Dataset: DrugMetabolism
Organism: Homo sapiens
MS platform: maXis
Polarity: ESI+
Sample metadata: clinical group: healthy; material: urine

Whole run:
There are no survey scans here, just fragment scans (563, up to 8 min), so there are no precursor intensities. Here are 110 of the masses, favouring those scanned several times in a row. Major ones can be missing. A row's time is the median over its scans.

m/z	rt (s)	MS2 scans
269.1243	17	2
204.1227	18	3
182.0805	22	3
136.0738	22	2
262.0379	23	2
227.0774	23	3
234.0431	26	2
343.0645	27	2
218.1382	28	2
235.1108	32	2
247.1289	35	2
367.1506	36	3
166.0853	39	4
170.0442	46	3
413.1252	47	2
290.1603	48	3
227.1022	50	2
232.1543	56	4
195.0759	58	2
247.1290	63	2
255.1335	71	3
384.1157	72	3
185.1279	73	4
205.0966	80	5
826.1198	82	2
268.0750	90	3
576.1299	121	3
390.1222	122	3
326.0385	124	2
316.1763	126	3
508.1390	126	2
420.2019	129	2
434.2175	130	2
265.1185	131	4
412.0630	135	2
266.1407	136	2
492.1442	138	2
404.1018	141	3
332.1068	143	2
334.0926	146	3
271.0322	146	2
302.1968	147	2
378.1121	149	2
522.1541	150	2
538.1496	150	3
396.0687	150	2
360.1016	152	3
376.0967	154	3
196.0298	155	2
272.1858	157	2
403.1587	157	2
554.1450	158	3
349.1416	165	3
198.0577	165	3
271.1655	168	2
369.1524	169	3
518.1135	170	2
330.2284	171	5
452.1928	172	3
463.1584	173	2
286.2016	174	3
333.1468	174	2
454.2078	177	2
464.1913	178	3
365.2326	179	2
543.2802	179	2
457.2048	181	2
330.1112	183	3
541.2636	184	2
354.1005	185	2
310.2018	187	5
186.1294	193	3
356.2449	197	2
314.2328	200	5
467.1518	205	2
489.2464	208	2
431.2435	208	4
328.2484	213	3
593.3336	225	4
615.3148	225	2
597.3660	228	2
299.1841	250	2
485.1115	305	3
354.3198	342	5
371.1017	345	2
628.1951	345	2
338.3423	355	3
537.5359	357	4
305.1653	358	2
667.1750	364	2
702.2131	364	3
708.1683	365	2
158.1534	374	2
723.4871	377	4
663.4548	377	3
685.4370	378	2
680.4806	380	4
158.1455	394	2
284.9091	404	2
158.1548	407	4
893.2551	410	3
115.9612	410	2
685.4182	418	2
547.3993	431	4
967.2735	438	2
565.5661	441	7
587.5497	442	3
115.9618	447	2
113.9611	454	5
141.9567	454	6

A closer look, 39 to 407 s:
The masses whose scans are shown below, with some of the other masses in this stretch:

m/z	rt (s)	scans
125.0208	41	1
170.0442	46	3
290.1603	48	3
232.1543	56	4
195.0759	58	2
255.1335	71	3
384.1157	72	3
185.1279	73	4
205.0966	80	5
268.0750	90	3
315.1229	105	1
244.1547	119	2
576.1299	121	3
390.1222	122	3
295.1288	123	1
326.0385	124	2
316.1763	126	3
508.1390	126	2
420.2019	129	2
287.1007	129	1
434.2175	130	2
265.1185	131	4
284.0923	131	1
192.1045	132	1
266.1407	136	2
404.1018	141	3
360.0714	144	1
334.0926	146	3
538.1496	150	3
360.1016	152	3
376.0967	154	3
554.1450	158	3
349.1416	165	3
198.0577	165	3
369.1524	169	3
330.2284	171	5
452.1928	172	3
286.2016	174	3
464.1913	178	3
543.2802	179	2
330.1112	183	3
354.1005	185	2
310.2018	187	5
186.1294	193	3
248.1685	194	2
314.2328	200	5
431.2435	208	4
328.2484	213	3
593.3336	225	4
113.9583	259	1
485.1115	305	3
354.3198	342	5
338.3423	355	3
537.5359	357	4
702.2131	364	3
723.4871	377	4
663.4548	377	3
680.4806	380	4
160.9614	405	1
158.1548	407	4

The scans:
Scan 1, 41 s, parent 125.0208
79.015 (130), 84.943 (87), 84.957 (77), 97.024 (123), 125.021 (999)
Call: Best ion formula, uncertain: C4H6NaO3+. Likely class: Carboxylic acids and derivatives.
Assigned peaks: m/z 79.015 C3H4NaO+ (loss of CH2O2) | m/z 97.024 C3H6NaO2+ (loss of CO) | m/z 125.021 C4H6NaO3+ (precursor)
Possible structures for C4H6O3 [M+Na]+ (probability): formyl propanoate, CCC(=O)OC=O (0.19) | C=C(CO)OC=O (in silico) (0.03) | something else (0.78)

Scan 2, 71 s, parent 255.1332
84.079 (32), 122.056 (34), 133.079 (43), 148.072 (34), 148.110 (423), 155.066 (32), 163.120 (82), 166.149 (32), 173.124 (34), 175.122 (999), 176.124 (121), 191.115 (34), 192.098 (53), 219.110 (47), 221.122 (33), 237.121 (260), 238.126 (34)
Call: [M+H]+ of C12H18N2O4; best candidate, uncertain: pyrraline, NC(CCCCn1c(C=O)ccc1CO)C(=O)O. Likely class: Carboxylic acids and derivatives.
Assigned peaks: m/z 148.110 C10H14N+ | m/z 175.122 C11H15N2+ (loss of CH4O4) | m/z 237.121 C12H17N2O3+ (loss of H2O)
Possible structures for C12H18N2O4 [M+H]+ (probability): pyrraline, NC(CCCCn1c(C=O)ccc1CO)C(=O)O (0.65) | NCCCCC(C(=O)O)n1c(C=O)ccc1CO (in silico) (0.03) | something else (0.32)

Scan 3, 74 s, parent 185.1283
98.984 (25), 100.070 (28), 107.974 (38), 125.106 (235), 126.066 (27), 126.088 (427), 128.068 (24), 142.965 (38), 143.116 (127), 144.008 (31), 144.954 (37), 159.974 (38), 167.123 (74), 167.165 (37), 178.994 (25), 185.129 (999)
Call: Composition C9H17N2O2+; not identified further. A better scan would help confirm this.

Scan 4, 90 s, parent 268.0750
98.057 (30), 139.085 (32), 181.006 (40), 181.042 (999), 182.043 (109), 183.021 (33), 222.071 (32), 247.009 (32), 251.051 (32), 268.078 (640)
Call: Formula candidates: C11H14N3O3S+ 0.76. If right, neutral C11H13N3O3S, [M+H]+.

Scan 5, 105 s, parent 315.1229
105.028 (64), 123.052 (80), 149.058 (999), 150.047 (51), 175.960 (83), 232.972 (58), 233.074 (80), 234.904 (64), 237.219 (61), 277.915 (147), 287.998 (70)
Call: [M+H]+ of C18H18O5; best candidate, uncertain: Diethylene glycol dibenzoate, O=C(OCCOCCOC(=O)c1ccccc1)c1ccccc1.
Assigned peaks: m/z 149.058 C9H9O2+
Possible structures for C18H18O5 [M+H]+ (probability): Diethylene glycol dibenzoate, O=C(OCCOCCOC(=O)c1ccccc1)c1ccccc1 (0.68) | something else (0.32)

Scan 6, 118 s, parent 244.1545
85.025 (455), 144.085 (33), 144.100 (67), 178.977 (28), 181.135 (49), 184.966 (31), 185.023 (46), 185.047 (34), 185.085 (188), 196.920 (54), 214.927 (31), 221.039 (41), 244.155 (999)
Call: Composition C12H22NO4+; not identified further. A better scan would help confirm this.

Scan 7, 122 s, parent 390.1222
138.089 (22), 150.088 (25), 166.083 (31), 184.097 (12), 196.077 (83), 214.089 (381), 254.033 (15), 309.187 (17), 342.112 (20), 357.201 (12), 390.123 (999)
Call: C16H24NO8S+; most likely C16H24NO8S as [M]+. No structure assigned. A better scan would help confirm this.
Assigned peaks: m/z 138.089 C8H12NO+ | m/z 196.077 C10H14NOS+ | m/z 214.089 C10H16NO2S+ | m/z 254.033 C7H12NO7S+ | m/z 390.123 C16H24NO8S+ (precursor)
Possible structures for C16H24NO8S [M]+ (probability): COc1cc(C=CC(=O)OCC[N+](C)(C)C)cc(OC)c1OS(=O)(=O)O (in silico) (0.12) | something else (0.88)

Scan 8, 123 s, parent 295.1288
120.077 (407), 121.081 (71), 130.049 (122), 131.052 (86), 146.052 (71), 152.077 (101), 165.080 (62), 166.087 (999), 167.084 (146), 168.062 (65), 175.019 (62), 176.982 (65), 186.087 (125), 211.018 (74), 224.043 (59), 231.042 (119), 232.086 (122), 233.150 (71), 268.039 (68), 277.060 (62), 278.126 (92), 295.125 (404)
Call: [M+H]+ of C14H18N2O5; best candidate, uncertain: Glutamylphenylalanine, NC(CCC(=O)NC(Cc1ccccc1)C(=O)O)C(=O)O. Likely class: Carboxylic acids and derivatives.
Assigned peaks: m/z 130.049 C5H8NO3+ | m/z 166.087 C9H12NO2+ | m/z 167.084 C13H11+ | m/z 295.125 C14H19N2O5+ (precursor)
Possible structures for C14H18N2O5 [M+H]+ (probability): Glutamylphenylalanine, NC(CCC(=O)NC(Cc1ccccc1)C(=O)O)C(=O)O (0.56) | CC(=O)NC(CO)C(=O)NC(Cc1ccccc1)C(=O)O (0.08) | something else (0.36)

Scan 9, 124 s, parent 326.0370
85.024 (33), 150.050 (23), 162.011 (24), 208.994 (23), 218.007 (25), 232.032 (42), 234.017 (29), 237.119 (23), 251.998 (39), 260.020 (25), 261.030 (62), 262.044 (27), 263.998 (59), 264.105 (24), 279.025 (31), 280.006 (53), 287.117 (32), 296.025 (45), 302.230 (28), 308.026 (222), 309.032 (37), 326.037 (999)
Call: [M+H]+ of C11H11N5O3S2, probably Urothion, CSc1c(C(O)CO)sc2nc3nc(N)[nH]c(=O)c3nc12.
Assigned peaks: m/z 162.011 C7H4N3S+ | m/z 208.994 C7H5N4S2+ | m/z 234.017 C10H8N3S2+ (loss of CH4N2O3) | m/z 251.998 C8H6N5OS2+ (loss of C3H6O2) | m/z 260.020 C10H6N5O2S+ | m/z 263.998 C9H6N5OS2+ (piece *c1sc2nc3nc(N)[nH]c(=O)c3nc2c1SC) | m/z 296.025 C10H10N5O2S2+ (loss of CH2O) | m/z 308.026 C11H10N5O2S2+ (loss of H2O) | m/z 326.037 C11H12N5O3S2+ (precursor)
Possible structures for C11H11N5O3S2 [M+H]+ (probability): Urothion, CSc1c(C(O)CO)sc2nc3nc(N)[nH]c(=O)c3nc12 (0.76) | something else (0.24)

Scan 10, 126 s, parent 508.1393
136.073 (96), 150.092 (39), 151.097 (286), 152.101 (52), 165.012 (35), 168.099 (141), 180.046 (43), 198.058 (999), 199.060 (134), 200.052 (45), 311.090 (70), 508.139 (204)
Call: Best ion formula, uncertain: C22H26N3O9S+.
Assigned peaks: m/z 151.097 C6H15O4+ | m/z 180.046 C9H10NOS+ | m/z 198.058 C9H12NO2S+ | m/z 508.139 C22H26N3O9S+ (precursor)
Possible structures for C22H25N3O9S [M+H]+ (probability): COc1c(C)cnc(CS(=O)c2nc3ccc(OC4OC(C(=O)O)C(O)C(O)C4O)cc3[nH]2)c1C (in silico) (0.14) | something else (0.86)

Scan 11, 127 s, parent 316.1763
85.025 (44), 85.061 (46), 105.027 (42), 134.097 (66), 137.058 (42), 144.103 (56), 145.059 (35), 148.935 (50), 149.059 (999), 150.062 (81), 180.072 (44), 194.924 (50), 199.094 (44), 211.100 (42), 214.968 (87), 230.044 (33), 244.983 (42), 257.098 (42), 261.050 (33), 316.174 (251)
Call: [M+NH4]+ of C15H22O6, probably 2-[2-[2-(2-hydroxyethoxy)ethoxy]ethoxy]ethyl benzoate, O=C(OCCOCCOCCOCCO)c1ccccc1.
Assigned peaks: m/z 137.058 C8H9O2+ (piece *COC(=O)c1ccccc1) | m/z 149.059 C9H9O2+ (piece *CCOC(=O)c1ccccc1) | m/z 199.094 C10H15O4+ | m/z 316.174 C15H26NO6+ (precursor)
Possible structures for C15H22O6 [M+NH4]+ (probability): 2-[2-[2-(2-hydroxyethoxy)ethoxy]ethoxy]ethyl benzoate, O=C(OCCOCCOCCOCCO)c1ccccc1 (0.71) | something else (0.29)

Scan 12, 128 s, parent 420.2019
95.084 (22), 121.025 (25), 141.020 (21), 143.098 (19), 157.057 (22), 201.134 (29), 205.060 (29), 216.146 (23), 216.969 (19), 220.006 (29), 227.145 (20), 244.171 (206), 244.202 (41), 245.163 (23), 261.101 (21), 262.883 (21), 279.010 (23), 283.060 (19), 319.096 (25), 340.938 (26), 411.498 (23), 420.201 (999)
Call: C22H30NO7+; most likely C22H29NO7 as [M+H]+. No structure assigned. A better scan would help confirm this.
Assigned peaks: m/z 95.084 C7H11+ | m/z 244.171 C16H22NO+ | m/z 420.201 C22H30NO7+ (precursor)
Possible structures for C22H29NO7 [M+H]+ (probability): O=C(O)C1OC(Oc2ccc3c(c2)C24CCCCC2C(C3)NCC4)C(O)C(O)C1O (0.35) | O=C(O)C1OC(Oc2ccc3c(c2)C24CCNC(CC2)CC4CC3)C(O)C(O)C1O (0.09) | something else (0.56)

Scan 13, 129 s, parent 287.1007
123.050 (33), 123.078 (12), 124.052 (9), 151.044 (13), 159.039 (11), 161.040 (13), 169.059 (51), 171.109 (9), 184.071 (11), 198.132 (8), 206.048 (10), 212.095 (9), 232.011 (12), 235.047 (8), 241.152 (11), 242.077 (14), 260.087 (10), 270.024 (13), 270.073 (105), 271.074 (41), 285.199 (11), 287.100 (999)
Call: Best ion formula, uncertain: C13H16N2NaO4+.
Assigned peaks: m/z 123.078 C6H12NaO+ | m/z 242.077 C12H13NNaO3+ (loss of CH3NO) | m/z 260.087 C12H15NNaO4+ (loss of HCN) | m/z 270.073 C13H13NNaO4+ (loss of NH3) | m/z 287.100 C13H16N2NaO4+ (precursor)
Possible structures for C13H16N2O4 [M+Na]+ (probability): Phenylacetylglutamine, NC(=O)CCC(NC(=O)Cc1ccccc1)C(=O)O (0.13) | something else (0.87)

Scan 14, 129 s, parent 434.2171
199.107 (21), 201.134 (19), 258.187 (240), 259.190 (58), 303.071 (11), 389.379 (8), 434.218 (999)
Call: Best ion formula, uncertain: C23H32NO7+. A better scan would help confirm this.
Assigned peaks: m/z 258.187 C17H24NO+ | m/z 434.218 C23H32NO7+ (precursor)
Possible structures for C23H31NO7 [M+H]+ (probability): dextrorphan O-glucuronide, CN1CCC23CCCCC2C1Cc1ccc(OC2OC(C(=O)O)C(O)C(O)C2O)cc13 (0.24) | CN1CCC23CCC1CC2CCc1ccc(OC2OC(C(=O)O)C(O)C(O)C2O)cc13 (0.03) | something else (0.73)

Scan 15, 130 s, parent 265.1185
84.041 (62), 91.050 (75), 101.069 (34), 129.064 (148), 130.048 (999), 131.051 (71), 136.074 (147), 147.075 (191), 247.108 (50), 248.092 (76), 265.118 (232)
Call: Level 2: Phenylacetylglutamine | C13H16N2O4 | [M+H]+ | N=C(O)CCC(N=C(O)Cc1ccccc1)C(=O)O. Class: Organic acids and derivatives / Carboxylic acids and derivatives.
Assigned peaks: m/z 91.050 C2H7N2O2+ | m/z 129.064 C5H9N2O2+ | m/z 136.074 C8H10NO+ (piece *N=C(O)Cc1ccccc1) | m/z 147.075 C5H11N2O3+ | m/z 247.108 C13H15N2O3+ (loss of H2O) | m/z 248.092 C13H14NO4+ (loss of NH3) | m/z 265.118 C13H17N2O4+ (precursor)

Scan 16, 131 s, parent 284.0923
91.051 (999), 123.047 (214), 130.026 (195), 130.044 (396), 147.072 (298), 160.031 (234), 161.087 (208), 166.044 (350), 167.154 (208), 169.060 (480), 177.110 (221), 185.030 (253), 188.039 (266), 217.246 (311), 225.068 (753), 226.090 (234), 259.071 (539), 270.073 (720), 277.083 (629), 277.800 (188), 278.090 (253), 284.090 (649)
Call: No annotation.

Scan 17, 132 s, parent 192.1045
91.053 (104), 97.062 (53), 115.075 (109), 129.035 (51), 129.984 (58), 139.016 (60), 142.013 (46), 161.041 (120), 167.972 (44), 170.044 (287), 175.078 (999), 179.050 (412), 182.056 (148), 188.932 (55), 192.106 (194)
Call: Best ion formula, uncertain: C8H18NO2S+. A better scan would help confirm this.
Assigned peaks: m/z 91.053 C7H7+ | m/z 115.075 C6H11O2+ (loss of C2H7NS) | m/z 129.035 C6H9OS+ | m/z 175.078 C8H15O2S+ (loss of NH3) | m/z 192.106 C8H18NO2S+ (precursor)

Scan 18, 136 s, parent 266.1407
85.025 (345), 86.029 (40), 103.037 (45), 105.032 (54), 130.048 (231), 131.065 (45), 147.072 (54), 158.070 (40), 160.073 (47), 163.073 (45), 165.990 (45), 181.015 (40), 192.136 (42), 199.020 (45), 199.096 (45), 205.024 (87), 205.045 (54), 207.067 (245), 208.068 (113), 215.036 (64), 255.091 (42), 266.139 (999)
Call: Precursor loses C3H9N to 207.067. Low-mass fragments fit 103.037 C4H7O3+.

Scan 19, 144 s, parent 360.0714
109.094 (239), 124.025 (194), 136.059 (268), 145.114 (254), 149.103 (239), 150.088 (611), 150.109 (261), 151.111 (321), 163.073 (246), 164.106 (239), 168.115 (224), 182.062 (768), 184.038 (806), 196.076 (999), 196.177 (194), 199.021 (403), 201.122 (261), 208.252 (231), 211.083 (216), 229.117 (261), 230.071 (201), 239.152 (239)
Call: Precursor loses C6H8O6 to 184.038.

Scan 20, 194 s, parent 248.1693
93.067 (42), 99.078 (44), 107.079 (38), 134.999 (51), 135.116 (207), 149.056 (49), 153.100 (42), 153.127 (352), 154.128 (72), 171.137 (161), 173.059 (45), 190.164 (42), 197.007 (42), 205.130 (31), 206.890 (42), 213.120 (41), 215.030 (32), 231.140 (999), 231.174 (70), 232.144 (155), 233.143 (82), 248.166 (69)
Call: Best ion formula, uncertain: C12H26NO2S+.
Assigned peaks: m/z 135.116 C10H15+ | m/z 153.127 C10H17O+ | m/z 171.137 C10H19O2+ (loss of C2H7NS) | m/z 190.164 C10H24NS+ (loss of C2H2O2) | m/z 231.140 C12H23O2S+ (loss of NH3) | m/z 248.166 C12H26NO2S+ (precursor)

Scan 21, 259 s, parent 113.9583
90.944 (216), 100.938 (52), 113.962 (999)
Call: Reads as inorganic or metal-containing ion. A better scan would help confirm this.

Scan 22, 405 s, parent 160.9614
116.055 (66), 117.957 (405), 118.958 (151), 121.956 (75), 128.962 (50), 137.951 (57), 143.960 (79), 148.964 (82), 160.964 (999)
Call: Reads as inorganic or metal-containing ion. A better scan would help confirm this.

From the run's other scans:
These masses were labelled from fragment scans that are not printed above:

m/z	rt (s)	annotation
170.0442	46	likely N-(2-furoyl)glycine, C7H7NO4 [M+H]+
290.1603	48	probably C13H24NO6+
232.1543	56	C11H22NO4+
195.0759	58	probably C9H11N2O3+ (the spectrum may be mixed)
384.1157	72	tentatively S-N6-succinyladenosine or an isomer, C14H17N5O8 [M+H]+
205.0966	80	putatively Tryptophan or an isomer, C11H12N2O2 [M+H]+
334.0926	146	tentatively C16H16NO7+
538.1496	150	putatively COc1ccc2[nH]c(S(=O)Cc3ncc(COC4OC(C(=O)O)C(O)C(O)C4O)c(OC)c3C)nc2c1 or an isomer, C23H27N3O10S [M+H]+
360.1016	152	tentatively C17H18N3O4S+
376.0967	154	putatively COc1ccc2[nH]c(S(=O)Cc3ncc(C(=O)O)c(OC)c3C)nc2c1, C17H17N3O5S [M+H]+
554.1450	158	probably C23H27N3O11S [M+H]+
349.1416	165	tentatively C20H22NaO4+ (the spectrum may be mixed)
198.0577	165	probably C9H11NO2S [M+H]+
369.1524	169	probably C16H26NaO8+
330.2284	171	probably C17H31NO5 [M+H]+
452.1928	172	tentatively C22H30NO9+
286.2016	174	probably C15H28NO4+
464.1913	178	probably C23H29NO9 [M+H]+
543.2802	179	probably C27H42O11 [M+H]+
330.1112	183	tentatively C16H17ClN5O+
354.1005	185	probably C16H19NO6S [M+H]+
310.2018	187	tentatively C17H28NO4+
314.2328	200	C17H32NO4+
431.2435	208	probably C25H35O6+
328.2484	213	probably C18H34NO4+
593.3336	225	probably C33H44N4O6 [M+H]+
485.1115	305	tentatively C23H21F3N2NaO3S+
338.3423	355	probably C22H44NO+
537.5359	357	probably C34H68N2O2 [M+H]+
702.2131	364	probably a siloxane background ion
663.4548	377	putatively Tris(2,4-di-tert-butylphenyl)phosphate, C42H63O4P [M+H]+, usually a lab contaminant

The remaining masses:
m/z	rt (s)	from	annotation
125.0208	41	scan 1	tentatively C4H6NaO3+
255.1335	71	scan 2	tentatively pyrraline, C12H18N2O4 [M+H]+
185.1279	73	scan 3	probably C9H17N2O2+
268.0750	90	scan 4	unknown
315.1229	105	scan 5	tentatively Diethylene glycol dibenzoate, C18H18O5 [M+H]+, usually a lab contaminant
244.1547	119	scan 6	probably C12H22NO4+
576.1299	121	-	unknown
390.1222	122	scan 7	probably C16H24NO8S [M]+
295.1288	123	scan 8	tentatively Glutamylphenylalanine, C14H18N2O5 [M+H]+
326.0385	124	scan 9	likely Urothion, C11H11N5O3S2 [M+H]+
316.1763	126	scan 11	likely 2-[2-[2-(2-hydroxyethoxy)ethoxy]ethoxy]ethyl benzoate, C15H22O6 [M+NH4]+, usually a lab contaminant
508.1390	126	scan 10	tentatively C22H26N3O9S+
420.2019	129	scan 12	probably C22H29NO7 [M+H]+
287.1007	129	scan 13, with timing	probably [M+Na]+ of the molecule that gives 265.1185 (putatively Phenylacetylglutamine)
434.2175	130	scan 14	tentatively C23H32NO7+
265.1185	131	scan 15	putatively Phenylacetylglutamine, C13H16N2O4 [M+H]+
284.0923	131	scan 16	unknown
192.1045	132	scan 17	tentatively C8H18NO2S+
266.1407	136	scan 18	unknown
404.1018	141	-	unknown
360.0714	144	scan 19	unknown
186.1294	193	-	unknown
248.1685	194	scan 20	tentatively C12H26NO2S+
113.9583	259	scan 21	probably an inorganic or metal-containing ion
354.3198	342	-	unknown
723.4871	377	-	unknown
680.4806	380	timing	probably [M+NH4]+ of the molecule that gives 663.4548 (putatively Tris(2,4-di-tert-butylphenyl)phosphate), usually a lab contaminant
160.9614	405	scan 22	probably an inorganic or metal-containing ion
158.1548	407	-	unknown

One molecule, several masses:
- At 131 s, 2 masses probably come from one molecule, putatively Phenylacetylglutamine (C13H16N2O4): 265.1185 [M+H]+ and 287.1007 [M+Na]+.
- At 377 s, 2 masses probably come from one molecule, putatively Tris(2,4-di-tert-butylphenyl)phosphate (C42H63O4P), usually a lab contaminant: 663.4548 [M+H]+ and 680.4806 [M+NH4]+.